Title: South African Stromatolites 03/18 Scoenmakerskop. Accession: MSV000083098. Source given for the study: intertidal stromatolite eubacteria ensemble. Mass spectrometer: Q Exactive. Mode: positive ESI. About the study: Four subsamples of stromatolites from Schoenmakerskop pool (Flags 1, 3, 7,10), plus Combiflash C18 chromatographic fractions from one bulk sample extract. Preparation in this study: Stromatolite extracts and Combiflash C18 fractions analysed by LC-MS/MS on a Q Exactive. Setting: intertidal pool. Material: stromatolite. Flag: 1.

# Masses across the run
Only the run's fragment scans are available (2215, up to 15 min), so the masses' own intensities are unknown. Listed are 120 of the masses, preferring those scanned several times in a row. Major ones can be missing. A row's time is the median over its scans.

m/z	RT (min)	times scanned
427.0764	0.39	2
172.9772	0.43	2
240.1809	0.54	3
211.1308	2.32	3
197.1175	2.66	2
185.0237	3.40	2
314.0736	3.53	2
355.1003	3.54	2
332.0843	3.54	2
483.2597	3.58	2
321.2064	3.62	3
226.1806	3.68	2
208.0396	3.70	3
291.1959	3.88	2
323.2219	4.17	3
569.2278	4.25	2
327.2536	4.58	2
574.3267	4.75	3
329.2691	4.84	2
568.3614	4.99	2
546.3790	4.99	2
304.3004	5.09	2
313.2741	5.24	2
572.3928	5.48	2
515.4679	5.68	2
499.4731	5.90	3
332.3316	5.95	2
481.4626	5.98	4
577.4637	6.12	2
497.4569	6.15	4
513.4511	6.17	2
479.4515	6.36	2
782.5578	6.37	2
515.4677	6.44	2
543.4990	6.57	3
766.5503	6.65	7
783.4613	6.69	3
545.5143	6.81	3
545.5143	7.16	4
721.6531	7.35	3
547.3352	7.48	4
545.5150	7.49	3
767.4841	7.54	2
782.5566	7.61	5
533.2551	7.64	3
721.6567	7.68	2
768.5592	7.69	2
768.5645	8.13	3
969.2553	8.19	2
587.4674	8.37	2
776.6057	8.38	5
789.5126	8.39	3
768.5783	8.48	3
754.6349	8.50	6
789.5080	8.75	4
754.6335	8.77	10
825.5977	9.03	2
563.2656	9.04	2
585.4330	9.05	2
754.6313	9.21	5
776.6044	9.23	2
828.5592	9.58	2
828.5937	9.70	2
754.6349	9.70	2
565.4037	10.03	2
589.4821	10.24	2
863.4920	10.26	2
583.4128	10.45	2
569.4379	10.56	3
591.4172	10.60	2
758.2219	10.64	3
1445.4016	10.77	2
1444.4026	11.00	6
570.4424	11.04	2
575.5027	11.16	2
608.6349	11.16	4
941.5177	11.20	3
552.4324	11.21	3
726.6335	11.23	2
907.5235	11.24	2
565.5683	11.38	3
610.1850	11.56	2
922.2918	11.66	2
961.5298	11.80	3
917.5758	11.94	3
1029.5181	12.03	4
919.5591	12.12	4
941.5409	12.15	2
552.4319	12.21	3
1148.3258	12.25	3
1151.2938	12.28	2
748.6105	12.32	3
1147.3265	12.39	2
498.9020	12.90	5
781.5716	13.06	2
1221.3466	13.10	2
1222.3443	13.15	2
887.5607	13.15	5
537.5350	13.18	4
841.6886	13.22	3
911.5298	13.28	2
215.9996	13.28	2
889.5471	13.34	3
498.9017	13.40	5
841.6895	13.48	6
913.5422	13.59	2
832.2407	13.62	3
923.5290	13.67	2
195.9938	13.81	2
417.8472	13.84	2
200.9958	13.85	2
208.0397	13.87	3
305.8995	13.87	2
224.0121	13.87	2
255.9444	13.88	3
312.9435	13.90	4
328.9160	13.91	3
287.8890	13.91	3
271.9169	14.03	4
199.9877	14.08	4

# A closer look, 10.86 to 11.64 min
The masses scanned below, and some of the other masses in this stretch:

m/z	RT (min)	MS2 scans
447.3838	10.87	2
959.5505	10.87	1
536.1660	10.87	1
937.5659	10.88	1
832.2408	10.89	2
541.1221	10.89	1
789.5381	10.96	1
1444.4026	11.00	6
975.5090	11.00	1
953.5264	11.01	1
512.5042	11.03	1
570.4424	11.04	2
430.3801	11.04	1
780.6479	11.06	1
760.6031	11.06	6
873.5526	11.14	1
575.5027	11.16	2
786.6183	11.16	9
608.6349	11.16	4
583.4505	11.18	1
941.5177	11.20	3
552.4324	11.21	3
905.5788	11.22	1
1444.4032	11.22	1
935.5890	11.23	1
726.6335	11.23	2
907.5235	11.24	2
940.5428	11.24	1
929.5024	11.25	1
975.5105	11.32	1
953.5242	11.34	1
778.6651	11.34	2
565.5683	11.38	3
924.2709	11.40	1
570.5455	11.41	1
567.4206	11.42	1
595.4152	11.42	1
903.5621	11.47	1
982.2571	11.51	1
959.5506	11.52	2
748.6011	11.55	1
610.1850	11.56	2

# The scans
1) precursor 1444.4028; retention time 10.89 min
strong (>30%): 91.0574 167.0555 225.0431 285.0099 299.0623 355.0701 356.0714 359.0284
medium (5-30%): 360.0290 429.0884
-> Reads as siloxane background ion. (p = 0.95)

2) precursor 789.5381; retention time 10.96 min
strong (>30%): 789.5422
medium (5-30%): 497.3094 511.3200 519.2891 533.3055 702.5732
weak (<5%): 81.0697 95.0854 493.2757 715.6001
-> A weak lead: PA 41:4, C44H79O8P, [M+Na]+. Another ion of the same compound would help confirm this. (p = 0.56).
Peak assignments: 81.0697: C6H9+; 95.0854: C7H11+; 511.3200: C28H48O6P+; 789.5422: C44H79NaO8P+ precursor

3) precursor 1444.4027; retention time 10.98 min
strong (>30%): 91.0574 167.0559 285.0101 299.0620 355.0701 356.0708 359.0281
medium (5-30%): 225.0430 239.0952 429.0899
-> Reads as siloxane background ion. (p = 0.95)

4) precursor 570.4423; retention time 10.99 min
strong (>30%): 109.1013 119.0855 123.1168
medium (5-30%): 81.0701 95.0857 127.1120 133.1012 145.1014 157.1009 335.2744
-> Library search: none. Ranked ion formulas (unconfirmed): C38H56N3O+ 0.41. Low-mass fragments fit 157.1009 C12H13+, 145.1014 C11H13+, 133.1012 C10H13+, 127.1120 C8H15O+, 123.1168 C9H15+, 119.0855 C9H11+, 109.1013 C8H13+, 95.0857 C7H11+, 81.0701 C6H9+.

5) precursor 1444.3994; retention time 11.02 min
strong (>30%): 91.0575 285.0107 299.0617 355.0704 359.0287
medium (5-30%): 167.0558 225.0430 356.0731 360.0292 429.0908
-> Reads as siloxane background ion. (p = 0.95)

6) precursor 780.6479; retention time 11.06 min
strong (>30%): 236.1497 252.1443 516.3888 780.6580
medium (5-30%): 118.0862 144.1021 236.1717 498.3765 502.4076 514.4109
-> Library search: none. No formula scored well. Low-mass fragments fit 144.1021 C7H14NO2+, 118.0862 C5H12NO2+.

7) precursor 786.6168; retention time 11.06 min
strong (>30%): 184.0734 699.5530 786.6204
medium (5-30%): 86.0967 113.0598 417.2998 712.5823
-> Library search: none. No formula scored well. Low-mass fragments fit 113.0598 C6H9O2+, 86.0967 C5H12N+.

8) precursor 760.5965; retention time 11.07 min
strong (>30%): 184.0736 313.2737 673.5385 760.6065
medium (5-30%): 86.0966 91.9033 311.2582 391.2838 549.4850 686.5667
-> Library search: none. No formula scored well. Low-mass fragments fit 86.0966 C5H12N+.

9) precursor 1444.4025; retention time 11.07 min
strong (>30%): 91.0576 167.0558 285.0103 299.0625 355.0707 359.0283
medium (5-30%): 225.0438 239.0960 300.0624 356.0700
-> Reads as siloxane background ion. (p = 0.95)

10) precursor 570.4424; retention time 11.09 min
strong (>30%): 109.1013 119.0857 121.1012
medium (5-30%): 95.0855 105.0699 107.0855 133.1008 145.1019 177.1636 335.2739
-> [M+H]+ of C40H56O2; a weak lead is Zeaxanthin, CC(C=CC=C(C)C=CC1=C(C)CC(O)CC1(C)C)=CC=CC=C(C)C=CC=C(C)C=CC1=C(C)CC(O)CC1(C)C or something close to it. What was isolated is the M+1 isotope of that ion. (p = 0.55)

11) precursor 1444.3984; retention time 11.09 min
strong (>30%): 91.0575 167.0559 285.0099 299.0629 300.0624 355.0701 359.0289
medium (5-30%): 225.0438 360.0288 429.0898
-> Reads as siloxane background ion. (p = 0.95)

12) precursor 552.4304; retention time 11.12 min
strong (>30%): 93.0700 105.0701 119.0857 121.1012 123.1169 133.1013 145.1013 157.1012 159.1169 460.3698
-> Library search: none. No formula scored well. Low-mass fragments fit 159.1169 C12H15+, 157.1012 C12H13+, 145.1013 C11H13+, 133.1013 C10H13+, 123.1169 C9H15+, 121.1012 C9H13+, 119.0857 C9H11+, 105.0701 C8H9+, 93.0700 C7H9+.

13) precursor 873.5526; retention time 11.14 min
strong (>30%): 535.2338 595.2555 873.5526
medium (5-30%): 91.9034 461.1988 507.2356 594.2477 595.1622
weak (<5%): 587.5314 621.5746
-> C54H73N4O6+; most likely C54H72N4O6 as [M+H]+. No structure assigned. (p = 0.81).
Peak assignments: 461.1988: C29H25N4O2+; 535.2338: C32H31N4O4+; 594.2477: C34H34N4O6+•; 595.2555: C34H35N4O6+; 873.5526: C54H73N4O6+ precursor

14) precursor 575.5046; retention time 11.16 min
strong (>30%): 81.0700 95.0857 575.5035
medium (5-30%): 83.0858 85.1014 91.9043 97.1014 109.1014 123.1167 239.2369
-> Best ion formula, uncertain: C37H67O4+.
Peak assignments: 81.0700: C6H9+; 83.0858: C6H11+; 85.1014: C6H13+; 95.0857: C7H11+; 97.1014: C7H13+; 109.1014: C8H13+; 123.1167: C9H15+; 239.2369: C16H31O+; 575.5035: C37H67O4+ precursor

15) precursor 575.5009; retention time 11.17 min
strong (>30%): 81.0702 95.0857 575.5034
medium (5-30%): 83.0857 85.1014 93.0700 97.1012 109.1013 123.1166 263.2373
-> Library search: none. Ranked ion formulas (unconfirmed): C32H67N2O6+ 0.39. Low-mass fragments fit 123.1166 C9H15+, 109.1013 C8H13+, 97.1012 C7H13+, 95.0857 C7H11+, 93.0700 C7H9+, 85.1014 C6H13+, 83.0857 C6H11+, 81.0702 C6H9+.

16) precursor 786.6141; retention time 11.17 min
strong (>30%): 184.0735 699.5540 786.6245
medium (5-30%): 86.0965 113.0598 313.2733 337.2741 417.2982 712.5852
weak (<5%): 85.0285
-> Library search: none. No formula scored well. Low-mass fragments fit 113.0598 C6H9O2+, 86.0965 C5H12N+.

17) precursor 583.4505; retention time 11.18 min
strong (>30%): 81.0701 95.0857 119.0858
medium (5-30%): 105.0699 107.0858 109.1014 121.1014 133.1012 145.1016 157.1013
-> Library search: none. Ranked ion formulas (unconfirmed): C41H59O2+ 0.63; C33H63N2O4S+ 0.10. Assuming C41H59O2+: fragments: 157.1013 C12H13+, 145.1016 C11H13+, 133.1012 C10H13+, 121.1014 C9H13+, 119.0858 C9H11+, 109.1014 C8H13+, 107.0858 C8H11+, 105.0699 C8H9+, 95.0857 C7H11+, 81.0701 C6H9+.

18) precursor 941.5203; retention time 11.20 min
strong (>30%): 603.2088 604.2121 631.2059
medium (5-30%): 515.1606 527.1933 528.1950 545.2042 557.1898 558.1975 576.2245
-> Best ion formula, uncertain: C47H77N2O17+. A better scan would help confirm this.

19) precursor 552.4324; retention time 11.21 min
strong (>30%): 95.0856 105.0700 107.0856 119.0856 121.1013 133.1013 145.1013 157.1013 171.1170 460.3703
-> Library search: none. Ranked ion formulas (unconfirmed): C38H54N3+ 0.14. Low-mass fragments fit 171.1170 C13H15+, 157.1013 C12H13+, 145.1013 C11H13+, 133.1013 C10H13+, 121.1013 C9H13+, 119.0856 C9H11+, 107.0856 C8H11+, 105.0700 C8H9+, 95.0856 C7H11+.

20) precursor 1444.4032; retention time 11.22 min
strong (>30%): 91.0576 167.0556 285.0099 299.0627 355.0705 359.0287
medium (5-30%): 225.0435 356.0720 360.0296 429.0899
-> Reads as siloxane background ion. (p = 0.95)

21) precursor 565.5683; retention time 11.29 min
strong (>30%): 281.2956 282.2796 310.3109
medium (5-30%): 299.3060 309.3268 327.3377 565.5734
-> Likely N-[2-(hexadecanoylamino)ethyl]octadecanamide, CCCCCCCCCCCCCCCCCC(=O)NCCNC(=O)CCCCCCCCCCCCCCC or a close isomer (C36H72N2O2, [M+H]+). (p = 0.73).
Peak assignments: 281.2956: C18H37N2+; 282.2796: C18H36NO+; 299.3060: C18H39N2O+; 309.3268: C20H41N2+; 310.3109: C20H40NO+; 327.3377: C20H43N2O+; 565.5734: C36H73N2O2+ precursor

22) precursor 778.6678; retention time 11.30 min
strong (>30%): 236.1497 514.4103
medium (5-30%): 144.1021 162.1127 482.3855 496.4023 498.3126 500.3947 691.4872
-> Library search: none. No formula scored well. Low-mass fragments fit 162.1127 C7H16NO3+, 144.1021 C7H14NO2+.

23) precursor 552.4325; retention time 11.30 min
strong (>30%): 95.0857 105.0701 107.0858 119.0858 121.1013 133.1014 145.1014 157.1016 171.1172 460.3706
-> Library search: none. Ranked ion formulas (unconfirmed): C38H54N3+ 0.08. Low-mass fragments fit 171.1172 C13H15+, 157.1016 C12H13+, 145.1014 C11H13+, 133.1014 C10H13+, 121.1013 C9H13+, 119.0858 C9H11+, 107.0858 C8H11+, 105.0701 C8H9+, 95.0857 C7H11+.

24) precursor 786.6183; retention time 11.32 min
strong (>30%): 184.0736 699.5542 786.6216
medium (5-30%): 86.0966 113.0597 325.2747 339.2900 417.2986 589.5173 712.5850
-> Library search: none. No formula scored well. Low-mass fragments fit 113.0597 C6H9O2+, 86.0966 C5H12N+.

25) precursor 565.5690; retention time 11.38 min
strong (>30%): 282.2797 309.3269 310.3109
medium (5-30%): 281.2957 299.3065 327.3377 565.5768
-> Likely N-[2-(hexadecanoylamino)ethyl]octadecanamide, CCCCCCCCCCCCCCCCCC(=O)NCCNC(=O)CCCCCCCCCCCCCCC or a close isomer (C36H72N2O2, [M+H]+). (p = 0.73). Class: Fatty Acyls.
Peak assignments: 281.2957: C18H37N2+; 282.2797: C18H36NO+; 299.3065: C18H39N2O+; 309.3269: C20H41N2+; 310.3109: C20H40NO+; 327.3377: C20H43N2O+

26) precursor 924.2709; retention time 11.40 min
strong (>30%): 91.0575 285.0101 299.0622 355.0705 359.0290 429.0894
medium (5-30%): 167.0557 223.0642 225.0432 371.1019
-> Reads as siloxane background ion. (p = 0.95)

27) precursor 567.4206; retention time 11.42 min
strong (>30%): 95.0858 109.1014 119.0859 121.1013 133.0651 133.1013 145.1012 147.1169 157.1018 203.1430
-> C40H55O2+; most likely C40H54O2 as [M+H]+. No structure assigned. (p = 0.92). Class: Prenol lipids.
Possible structures for C40H54O2 [M+H]+ (probability): 3'-Hydroxyechinenone, CC(C=CC=C(C)C=CC1=C(C)CC(O)CC1(C)C)=CC=CC=C(C)C=CC=C(C)C=CC1=C(C)C(=O)CCC1(C)C: 17%; 4'-hydroxyechinenone, CC(C=CC=C(C)C=CC1=C(C)C(=O)CCC1(C)C)=CC=CC=C(C)C=CC=C(C)C=CC1=C(C)C(O)CCC1(C)C: 10%; CC(C=CC=C(C)C=CC1=C(C)C(=O)CCC1(C)C)=CC=CC=C(C)C=CC=C(C)C=CC1=C(C)CCC(O)C1(C)C: 4%; other: 69%
Peak assignments: 95.0858: C7H11+; 109.1014: C8H13+; 119.0859: C9H11+; 121.1013: C9H13+; 133.0651: C9H9O+; 133.1013: C10H13+; 145.1012: C11H13+; 147.1169: C11H15+; 157.1018: C12H13+; 203.1430: C14H19O+

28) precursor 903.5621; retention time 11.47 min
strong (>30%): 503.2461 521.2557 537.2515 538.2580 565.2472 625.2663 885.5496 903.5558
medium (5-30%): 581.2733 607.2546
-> C55H75N4O7+; most likely C55H74N4O7 as [M+H]+. No structure assigned. (p = 0.73).
Possible structures for C55H74N4O7 [M+H]+ (probability): C=Cc1c(C)c2cc3nc(c4c5nc(cc6[nH]c(cc1[nH]2)c(C)c6CC)C(C)=C5C(=O)OC4(O)C(=O)OC)C(CCC(=O)OCC=C(C)CCCC(C)CCCC(C)CCCC(C)C)C3C: 36%; other: 64%
Peak assignments: 537.2515: C32H33N4O4+; 607.2546: C35H35N4O6+; 625.2663: C35H37N4O7+; 903.5558: C55H75N4O7+ precursor

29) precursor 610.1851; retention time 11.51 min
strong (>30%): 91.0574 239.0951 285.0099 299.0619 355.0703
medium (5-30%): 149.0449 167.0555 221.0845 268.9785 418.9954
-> Reads as siloxane background ion. (p = 0.95)

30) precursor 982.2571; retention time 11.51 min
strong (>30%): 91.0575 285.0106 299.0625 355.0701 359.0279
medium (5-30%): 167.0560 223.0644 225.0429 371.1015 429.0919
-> Reads as siloxane background ion. (p = 0.95)

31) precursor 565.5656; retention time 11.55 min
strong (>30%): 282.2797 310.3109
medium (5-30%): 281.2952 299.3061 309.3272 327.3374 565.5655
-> Likely N-[2-(hexadecanoylamino)ethyl]octadecanamide, CCCCCCCCCCCCCCCCCC(=O)NCCNC(=O)CCCCCCCCCCCCCCC or a close isomer (C36H72N2O2, [M+H]+). (p = 0.73). Class: Fatty Acyls.
Peak assignments: 281.2952: C18H37N2+; 282.2797: C18H36NO+; 299.3061: C18H39N2O+; 309.3272: C20H41N2+; 310.3109: C20H40NO+; 327.3374: C20H43N2O+; 565.5655: C36H73N2O2+ precursor

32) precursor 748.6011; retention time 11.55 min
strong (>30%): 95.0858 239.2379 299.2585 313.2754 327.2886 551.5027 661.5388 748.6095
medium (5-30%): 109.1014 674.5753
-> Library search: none. No formula scored well. Low-mass fragments fit 109.1014 C8H13+, 95.0858 C7H11+.

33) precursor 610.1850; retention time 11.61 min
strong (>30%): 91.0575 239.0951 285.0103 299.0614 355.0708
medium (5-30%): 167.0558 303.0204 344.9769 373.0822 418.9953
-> Reads as siloxane background ion. (p = 0.95)

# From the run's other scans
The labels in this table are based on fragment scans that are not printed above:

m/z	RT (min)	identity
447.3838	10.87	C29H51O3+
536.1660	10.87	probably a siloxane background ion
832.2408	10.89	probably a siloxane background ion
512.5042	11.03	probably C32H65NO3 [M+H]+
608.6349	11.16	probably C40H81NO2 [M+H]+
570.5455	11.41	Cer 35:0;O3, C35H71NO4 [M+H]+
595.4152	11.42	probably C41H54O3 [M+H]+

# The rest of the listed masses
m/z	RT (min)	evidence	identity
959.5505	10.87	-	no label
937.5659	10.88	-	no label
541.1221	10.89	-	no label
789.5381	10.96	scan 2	tentatively PA 41:4, C44H79O8P [M+Na]+
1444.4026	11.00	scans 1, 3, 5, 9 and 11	probably a siloxane background ion
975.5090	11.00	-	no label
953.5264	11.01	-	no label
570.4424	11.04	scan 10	perhaps an isotope peak of C40H57O2+
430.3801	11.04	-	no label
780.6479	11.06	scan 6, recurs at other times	no label (perhaps background, or a peak's tail)
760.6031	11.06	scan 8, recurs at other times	no label (perhaps background, or a peak's tail)
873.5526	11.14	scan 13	probably C54H72N4O6 [M+H]+
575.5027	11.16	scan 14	tentatively C37H67O4+
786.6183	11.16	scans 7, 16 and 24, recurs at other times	no label (perhaps background, or a peak's tail)
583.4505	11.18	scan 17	no label
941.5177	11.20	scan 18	tentatively C47H77N2O17+
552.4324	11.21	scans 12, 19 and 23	no label
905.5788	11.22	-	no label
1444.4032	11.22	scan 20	probably a siloxane background ion
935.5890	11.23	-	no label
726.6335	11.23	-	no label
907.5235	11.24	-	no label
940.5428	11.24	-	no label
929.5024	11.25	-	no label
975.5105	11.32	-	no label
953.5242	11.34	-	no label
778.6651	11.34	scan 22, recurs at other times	no label (perhaps background, or a peak's tail)
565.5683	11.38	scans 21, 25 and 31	likely N-[2-(hexadecanoylamino)ethyl]octadecanamide or an isomer, C36H72N2O2 [M+H]+, usually a lab contaminant
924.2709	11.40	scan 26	probably a siloxane background ion
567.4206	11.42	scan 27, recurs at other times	probably C40H54O2 [M+H]+ (perhaps background, or a peak's tail)
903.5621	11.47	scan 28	probably C55H74N4O7 [M+H]+
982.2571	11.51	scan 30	probably a siloxane background ion
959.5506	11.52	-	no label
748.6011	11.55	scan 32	no label
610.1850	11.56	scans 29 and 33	probably a siloxane background ion